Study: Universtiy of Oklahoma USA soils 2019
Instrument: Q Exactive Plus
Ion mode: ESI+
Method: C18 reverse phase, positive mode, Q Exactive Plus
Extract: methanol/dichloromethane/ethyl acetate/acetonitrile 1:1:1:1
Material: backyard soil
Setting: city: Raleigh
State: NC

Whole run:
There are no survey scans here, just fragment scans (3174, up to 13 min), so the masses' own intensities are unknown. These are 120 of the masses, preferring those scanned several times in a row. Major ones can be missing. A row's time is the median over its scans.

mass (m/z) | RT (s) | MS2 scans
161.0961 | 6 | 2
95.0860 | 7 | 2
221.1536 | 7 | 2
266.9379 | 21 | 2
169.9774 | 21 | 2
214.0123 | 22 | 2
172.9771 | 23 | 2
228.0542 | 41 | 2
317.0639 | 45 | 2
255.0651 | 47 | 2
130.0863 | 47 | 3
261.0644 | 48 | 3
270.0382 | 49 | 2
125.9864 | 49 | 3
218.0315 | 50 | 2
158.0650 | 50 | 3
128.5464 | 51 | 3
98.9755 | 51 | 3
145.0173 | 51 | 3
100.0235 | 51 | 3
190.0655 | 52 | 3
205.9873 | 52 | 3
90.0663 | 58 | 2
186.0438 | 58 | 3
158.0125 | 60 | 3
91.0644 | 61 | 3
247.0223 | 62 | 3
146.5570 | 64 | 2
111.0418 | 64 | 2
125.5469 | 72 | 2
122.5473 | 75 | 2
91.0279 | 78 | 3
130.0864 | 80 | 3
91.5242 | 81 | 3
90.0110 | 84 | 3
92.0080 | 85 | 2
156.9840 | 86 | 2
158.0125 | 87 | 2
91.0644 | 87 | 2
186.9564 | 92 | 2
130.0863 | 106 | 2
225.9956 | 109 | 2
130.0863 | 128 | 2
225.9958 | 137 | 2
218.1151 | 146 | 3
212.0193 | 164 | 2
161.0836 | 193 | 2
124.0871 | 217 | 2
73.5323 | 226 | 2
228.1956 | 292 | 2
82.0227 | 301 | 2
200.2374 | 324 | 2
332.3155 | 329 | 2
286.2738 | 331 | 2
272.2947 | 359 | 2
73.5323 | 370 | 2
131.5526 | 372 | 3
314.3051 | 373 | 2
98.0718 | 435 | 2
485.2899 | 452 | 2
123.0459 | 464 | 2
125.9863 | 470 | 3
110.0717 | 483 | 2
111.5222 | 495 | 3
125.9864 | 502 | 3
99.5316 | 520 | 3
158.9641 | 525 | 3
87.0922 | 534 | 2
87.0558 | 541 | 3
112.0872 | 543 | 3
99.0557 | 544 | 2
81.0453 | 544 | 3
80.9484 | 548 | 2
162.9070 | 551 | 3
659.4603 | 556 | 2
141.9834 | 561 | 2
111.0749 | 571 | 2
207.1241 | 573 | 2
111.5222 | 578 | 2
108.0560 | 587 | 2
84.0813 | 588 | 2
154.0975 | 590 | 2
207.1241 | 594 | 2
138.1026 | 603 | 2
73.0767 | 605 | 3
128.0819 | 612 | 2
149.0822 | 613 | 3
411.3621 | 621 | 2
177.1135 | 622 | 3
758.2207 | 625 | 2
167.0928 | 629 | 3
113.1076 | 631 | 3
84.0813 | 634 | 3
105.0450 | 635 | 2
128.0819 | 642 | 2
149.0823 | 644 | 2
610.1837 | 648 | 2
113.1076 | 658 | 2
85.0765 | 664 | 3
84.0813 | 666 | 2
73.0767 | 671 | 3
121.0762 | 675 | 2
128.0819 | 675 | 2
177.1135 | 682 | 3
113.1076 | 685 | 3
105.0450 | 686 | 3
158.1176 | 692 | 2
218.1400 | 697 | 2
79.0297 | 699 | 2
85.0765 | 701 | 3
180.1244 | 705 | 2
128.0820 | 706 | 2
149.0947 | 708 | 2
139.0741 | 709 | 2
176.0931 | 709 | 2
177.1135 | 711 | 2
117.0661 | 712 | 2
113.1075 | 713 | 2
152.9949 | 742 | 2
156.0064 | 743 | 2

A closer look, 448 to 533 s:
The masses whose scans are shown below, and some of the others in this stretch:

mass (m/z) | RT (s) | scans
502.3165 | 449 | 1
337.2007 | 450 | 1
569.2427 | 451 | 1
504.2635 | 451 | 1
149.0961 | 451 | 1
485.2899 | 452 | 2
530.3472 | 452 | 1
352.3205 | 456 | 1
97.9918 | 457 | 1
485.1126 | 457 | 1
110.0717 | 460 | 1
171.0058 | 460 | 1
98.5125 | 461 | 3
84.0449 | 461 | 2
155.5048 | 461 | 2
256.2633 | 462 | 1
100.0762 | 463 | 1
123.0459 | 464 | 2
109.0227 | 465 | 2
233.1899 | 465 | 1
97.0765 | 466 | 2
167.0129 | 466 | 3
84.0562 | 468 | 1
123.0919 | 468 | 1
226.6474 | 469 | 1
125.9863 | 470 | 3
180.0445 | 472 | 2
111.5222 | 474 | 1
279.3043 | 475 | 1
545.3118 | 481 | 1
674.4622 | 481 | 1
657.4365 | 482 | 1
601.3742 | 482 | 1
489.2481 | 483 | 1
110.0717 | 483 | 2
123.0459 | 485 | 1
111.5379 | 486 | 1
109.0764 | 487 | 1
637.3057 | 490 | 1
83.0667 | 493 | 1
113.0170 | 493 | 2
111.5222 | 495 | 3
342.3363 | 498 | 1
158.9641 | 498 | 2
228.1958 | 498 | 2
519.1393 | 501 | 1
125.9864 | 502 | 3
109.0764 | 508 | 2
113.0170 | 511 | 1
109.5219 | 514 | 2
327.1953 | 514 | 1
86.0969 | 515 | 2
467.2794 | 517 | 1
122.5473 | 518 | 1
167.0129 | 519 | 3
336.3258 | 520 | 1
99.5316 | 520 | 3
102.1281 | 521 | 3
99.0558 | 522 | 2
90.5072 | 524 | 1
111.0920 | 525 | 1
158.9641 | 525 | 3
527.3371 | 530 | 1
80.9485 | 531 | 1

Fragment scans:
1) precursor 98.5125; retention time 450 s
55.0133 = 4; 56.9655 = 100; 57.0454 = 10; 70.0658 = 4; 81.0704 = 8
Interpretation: No confident match or formula.

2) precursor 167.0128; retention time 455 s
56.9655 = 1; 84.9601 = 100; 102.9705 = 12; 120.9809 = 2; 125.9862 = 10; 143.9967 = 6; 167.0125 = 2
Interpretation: Reads as calcium adduct ion (CaC5H7N2O2+). Estimated probability 0.89.

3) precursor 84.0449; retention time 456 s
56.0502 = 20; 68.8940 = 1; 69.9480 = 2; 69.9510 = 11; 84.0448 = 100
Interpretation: The ion is C4H6NO+. This scan alone may not settle the call. Estimated probability 0.98.
Annotated peaks:
- 56.0502 C3H6N+ loss of CO
- 84.0448 C4H6NO+ precursor

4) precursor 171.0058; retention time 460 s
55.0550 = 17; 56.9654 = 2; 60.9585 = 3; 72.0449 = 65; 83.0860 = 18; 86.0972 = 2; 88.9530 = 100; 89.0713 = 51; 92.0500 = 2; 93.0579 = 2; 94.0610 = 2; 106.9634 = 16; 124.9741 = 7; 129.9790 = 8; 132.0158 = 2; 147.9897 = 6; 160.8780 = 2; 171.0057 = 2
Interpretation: The ion is C8H4NaO3+. This ion alone may not settle the call. Much of the strong signal is not assigned to this ion.

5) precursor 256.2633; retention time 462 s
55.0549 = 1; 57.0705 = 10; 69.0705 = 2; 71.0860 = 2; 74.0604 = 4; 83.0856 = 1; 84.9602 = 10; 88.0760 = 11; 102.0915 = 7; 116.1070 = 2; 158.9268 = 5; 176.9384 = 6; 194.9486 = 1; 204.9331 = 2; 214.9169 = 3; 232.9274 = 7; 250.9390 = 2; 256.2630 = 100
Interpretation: Tentatively Palmitamide, CCCCCCCCCCCCCCCC(N)=O or a related isomer (C16H33NO, [M+H]+). Estimated probability 0.66. Likely class: Fatty Acyls.
Annotated peaks:
- 55.0549 C4H7+
- 57.0705 C4H9+
- 69.0705 C5H9+
- 71.0860 C5H11+
- 74.0604 C3H8NO+
- 83.0856 C6H11+
- 88.0760 C4H10NO+
- 102.0915 C5H12NO+
- 116.1070 C6H14NO+
- 256.2630 C16H34NO+ precursor

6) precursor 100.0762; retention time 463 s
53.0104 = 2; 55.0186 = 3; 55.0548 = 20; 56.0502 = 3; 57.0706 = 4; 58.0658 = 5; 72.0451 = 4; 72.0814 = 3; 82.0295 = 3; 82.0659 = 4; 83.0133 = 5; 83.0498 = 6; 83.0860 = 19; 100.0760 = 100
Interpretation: Likely formula C5H9NO ([M+H]+, ion C5H10NO+). Estimated probability 0.71.
Annotated peaks:
- 55.0186 C3H3O+ loss of C2H7N
- 55.0548 C4H7+ loss of CH3NO
- 56.0502 C3H6N+ loss of C2H4O
- 57.0706 C4H9+ loss of HNCO
- 58.0658 C3H8N+ loss of C2H2O
- 72.0451 C3H6NO+ loss of C2H4
- 72.0814 C4H10N+ loss of CO
- 82.0659 C5H8N+ loss of H2O
- 83.0498 C5H7O+ loss of NH3
- 100.0760 C5H10NO+ precursor

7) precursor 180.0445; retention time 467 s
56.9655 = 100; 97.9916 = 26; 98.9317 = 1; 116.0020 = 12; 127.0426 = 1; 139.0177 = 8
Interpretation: Reads as calcium adduct ion (CaC6H10N3O+). Estimated probability 0.90.

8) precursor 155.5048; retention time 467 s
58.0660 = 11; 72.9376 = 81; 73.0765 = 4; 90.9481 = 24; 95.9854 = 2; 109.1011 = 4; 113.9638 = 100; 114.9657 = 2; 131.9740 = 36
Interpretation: Reads as inorganic or metal-containing ion. Estimated probability 0.80.

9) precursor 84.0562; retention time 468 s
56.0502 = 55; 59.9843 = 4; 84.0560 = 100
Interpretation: Tentative composition C3H6N3+. This scan alone may not settle the call.

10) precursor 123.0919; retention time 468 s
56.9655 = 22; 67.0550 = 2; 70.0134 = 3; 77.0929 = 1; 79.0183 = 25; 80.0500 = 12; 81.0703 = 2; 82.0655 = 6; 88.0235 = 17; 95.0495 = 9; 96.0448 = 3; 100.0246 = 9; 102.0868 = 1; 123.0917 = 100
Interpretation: Tentative composition C7H11N2+. This spectrum alone may not be enough to confirm it.

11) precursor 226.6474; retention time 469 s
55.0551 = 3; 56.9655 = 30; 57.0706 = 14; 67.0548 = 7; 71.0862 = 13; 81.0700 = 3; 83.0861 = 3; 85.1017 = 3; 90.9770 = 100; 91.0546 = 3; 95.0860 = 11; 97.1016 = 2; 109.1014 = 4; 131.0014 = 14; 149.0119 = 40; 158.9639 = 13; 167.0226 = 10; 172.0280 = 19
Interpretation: Not annotated.

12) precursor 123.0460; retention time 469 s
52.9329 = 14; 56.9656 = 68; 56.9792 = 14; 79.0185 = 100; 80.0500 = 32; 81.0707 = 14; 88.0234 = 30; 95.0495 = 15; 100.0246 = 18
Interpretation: Small ions: 79.0185 C5H3O+.

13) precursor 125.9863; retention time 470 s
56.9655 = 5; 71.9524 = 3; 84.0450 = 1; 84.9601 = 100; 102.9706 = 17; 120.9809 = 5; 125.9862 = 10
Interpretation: Reads as calcium adduct ion (CaC3H4NO2+). Estimated probability 0.65.

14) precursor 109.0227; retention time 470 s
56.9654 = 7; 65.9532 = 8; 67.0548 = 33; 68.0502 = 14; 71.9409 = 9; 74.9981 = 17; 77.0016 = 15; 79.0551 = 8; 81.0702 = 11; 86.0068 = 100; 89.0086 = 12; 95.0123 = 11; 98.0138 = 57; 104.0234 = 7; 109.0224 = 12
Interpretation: Unknown.

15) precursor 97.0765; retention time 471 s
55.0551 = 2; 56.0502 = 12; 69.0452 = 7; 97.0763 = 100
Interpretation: Tentative composition C5H9N2+. Estimated probability 0.88.
Annotated peaks:
- 55.0551 C4H7+ loss of CH2N2
- 56.0502 C3H6N+ loss of C2H3N
- 69.0452 C3H5N2+ loss of C2H4
- 97.0763 C5H9N2+ precursor

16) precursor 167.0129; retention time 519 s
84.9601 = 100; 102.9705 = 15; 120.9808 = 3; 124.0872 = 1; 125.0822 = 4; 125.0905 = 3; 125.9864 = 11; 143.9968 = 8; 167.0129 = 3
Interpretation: Reads as inorganic or metal-containing ion. Estimated probability 0.80.

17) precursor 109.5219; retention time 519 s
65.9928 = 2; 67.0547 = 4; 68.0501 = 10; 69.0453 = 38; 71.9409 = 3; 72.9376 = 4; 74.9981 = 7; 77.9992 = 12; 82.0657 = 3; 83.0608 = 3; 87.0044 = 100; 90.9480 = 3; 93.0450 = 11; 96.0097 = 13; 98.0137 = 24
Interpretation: Not annotated.

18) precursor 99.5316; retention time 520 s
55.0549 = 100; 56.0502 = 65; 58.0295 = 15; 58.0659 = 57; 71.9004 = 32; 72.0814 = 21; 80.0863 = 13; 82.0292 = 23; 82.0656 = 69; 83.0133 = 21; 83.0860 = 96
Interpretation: No confident match or formula.

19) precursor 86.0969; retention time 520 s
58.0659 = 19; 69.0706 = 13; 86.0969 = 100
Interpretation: Likely formula C5H11N ([M+H]+, ion C5H12N+). Estimated probability 0.87.
Annotated peaks:
- 58.0659 C3H8N+ loss of C2H4
- 69.0706 C5H9+ loss of NH3
- 86.0969 C5H12N+ precursor
Chance of each structure for C5H11N [M+H]+:
- Piperidine, C1CCNCC1, p=0.36
- none of these, p=0.64

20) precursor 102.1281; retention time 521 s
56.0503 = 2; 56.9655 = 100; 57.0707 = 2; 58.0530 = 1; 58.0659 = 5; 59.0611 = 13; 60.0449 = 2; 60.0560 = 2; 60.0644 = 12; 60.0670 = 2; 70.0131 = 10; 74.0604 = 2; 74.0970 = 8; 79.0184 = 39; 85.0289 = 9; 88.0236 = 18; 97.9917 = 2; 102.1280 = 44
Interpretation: Tentative composition C6H16N+. Much of the strong signal is not assigned to this ion.

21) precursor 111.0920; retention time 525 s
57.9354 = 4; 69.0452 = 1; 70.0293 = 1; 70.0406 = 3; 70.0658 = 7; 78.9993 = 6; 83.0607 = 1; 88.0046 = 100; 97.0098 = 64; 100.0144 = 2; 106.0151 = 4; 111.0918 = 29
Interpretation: The ion is C6H11N2+. This scan alone may not settle the call. Much of the strong signal is not assigned to this ion.

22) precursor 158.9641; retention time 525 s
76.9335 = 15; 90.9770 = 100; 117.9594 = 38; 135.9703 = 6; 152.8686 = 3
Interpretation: Reads as salt cluster ion. Estimated probability 0.80.

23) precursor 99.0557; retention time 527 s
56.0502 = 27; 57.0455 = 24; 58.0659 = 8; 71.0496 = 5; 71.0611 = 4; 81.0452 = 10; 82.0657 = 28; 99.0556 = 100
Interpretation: Likely formula C4H6N2O ([M+H]+, ion C4H7N2O+). Estimated probability 0.88.
Annotated peaks:
- 56.0502 C3H6N+ loss of HNCO
- 57.0455 C2H5N2+ loss of C2H2O
- 71.0611 C3H7N2+ loss of CO
- 81.0452 C4H5N2+ loss of H2O
- 99.0556 C4H7N2O+ precursor

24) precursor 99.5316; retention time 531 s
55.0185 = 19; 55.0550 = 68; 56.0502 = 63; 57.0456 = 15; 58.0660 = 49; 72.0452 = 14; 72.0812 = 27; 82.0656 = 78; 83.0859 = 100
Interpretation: No confident match or formula.

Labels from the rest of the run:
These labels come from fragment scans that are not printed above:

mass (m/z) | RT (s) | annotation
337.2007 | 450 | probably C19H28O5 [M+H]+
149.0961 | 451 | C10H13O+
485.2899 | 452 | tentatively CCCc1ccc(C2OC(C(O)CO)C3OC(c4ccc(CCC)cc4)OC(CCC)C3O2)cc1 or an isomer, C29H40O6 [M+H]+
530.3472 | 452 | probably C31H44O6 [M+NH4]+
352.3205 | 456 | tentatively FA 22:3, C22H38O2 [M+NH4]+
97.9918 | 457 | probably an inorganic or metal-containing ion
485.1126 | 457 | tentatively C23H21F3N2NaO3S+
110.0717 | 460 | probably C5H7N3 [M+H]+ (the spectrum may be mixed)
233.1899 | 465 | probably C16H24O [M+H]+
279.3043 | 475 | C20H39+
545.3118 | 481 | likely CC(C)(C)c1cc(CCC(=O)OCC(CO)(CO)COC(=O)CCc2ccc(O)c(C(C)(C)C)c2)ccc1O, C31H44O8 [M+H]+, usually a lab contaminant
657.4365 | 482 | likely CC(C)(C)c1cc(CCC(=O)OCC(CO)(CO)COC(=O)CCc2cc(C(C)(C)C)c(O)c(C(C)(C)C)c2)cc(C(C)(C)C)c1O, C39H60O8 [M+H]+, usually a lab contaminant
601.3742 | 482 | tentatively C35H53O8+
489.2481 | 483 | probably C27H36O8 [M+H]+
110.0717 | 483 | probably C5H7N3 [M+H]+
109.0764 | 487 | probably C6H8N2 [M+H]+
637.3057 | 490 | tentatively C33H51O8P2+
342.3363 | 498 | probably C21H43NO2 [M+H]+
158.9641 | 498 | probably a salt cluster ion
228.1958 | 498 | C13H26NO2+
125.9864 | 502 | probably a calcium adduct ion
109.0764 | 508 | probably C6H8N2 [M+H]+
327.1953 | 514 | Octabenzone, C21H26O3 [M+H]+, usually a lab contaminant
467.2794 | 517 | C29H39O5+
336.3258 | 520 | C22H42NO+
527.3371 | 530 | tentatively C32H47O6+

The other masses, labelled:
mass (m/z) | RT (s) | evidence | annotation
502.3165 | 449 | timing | probably [M+NH4]+ of the molecule that gives 485.2899 (C29H40O6)
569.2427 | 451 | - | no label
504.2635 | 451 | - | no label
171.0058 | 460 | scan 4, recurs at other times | probably C8H4NaO3+ (the spectrum may be mixed) (perhaps background, or a peak's tail)
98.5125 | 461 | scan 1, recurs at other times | no label (perhaps background, or a peak's tail)
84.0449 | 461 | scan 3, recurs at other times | probably C4H6NO+ (perhaps background, or a peak's tail)
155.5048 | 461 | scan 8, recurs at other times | probably an inorganic or metal-containing ion (perhaps background, or a peak's tail)
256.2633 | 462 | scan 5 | tentatively Palmitamide or an isomer, C16H33NO [M+H]+, usually a lab contaminant
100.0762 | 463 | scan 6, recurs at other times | probably C5H9NO [M+H]+ (perhaps background, or a peak's tail)
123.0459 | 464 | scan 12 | no label
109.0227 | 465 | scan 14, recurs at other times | no label (perhaps background, or a peak's tail)
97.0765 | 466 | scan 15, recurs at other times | tentatively C5H9N2+ (perhaps background, or a peak's tail)
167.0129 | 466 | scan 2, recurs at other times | probably a calcium adduct ion (perhaps background, or a peak's tail)
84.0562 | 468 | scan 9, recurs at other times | tentatively C3H6N3+ (perhaps background, or a peak's tail)
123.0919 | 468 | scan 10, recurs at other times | tentatively C7H11N2+ (perhaps background, or a peak's tail)
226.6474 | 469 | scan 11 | no label
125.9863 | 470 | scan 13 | probably a calcium adduct ion
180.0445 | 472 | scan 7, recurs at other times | probably a calcium adduct ion (perhaps background, or a peak's tail)
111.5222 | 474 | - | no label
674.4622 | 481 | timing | probably [M+NH4]+ of the molecule that gives 657.4365 (C39H60O8), usually a lab contaminant
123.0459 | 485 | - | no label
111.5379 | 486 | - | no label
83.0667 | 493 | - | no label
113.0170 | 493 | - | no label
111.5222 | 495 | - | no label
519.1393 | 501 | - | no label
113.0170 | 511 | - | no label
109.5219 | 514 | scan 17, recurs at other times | no label (perhaps background, or a peak's tail)
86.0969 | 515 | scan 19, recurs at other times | probably C5H11N [M+H]+ (perhaps background, or a peak's tail)
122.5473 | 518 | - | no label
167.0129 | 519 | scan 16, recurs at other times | probably an inorganic or metal-containing ion (perhaps background, or a peak's tail)
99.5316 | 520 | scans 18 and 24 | no label
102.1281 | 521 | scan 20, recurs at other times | tentatively C6H16N+ (the spectrum may be mixed) (perhaps background, or a peak's tail)
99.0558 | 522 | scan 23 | probably C4H6N2O [M+H]+
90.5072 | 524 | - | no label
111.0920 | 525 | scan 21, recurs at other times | probably C6H11N2+ (the spectrum may be mixed) (perhaps background, or a peak's tail)
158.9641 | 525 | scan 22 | probably a salt cluster ion
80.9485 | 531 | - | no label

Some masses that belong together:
- At 452 s, 2 masses probably come from one molecule, tentatively CCCc1ccc(C2OC(C(O)CO)C3OC(c4ccc(CCC)cc4)OC(CCC)C3O2)cc1 or an isomer (C29H40O6): 485.2899 [M+H]+ and 502.3165 [M+NH4]+.
- At 482 s, 2 masses probably come from one molecule, likely CC(C)(C)c1cc(CCC(=O)OCC(CO)(CO)COC(=O)CCc2cc(C(C)(C)C)c(O)c(C(C)(C)C)c2)cc(C(C)(C)C)c1O (C39H60O8), usually a lab contaminant: 657.4365 [M+H]+ and 674.4622 [M+NH4]+.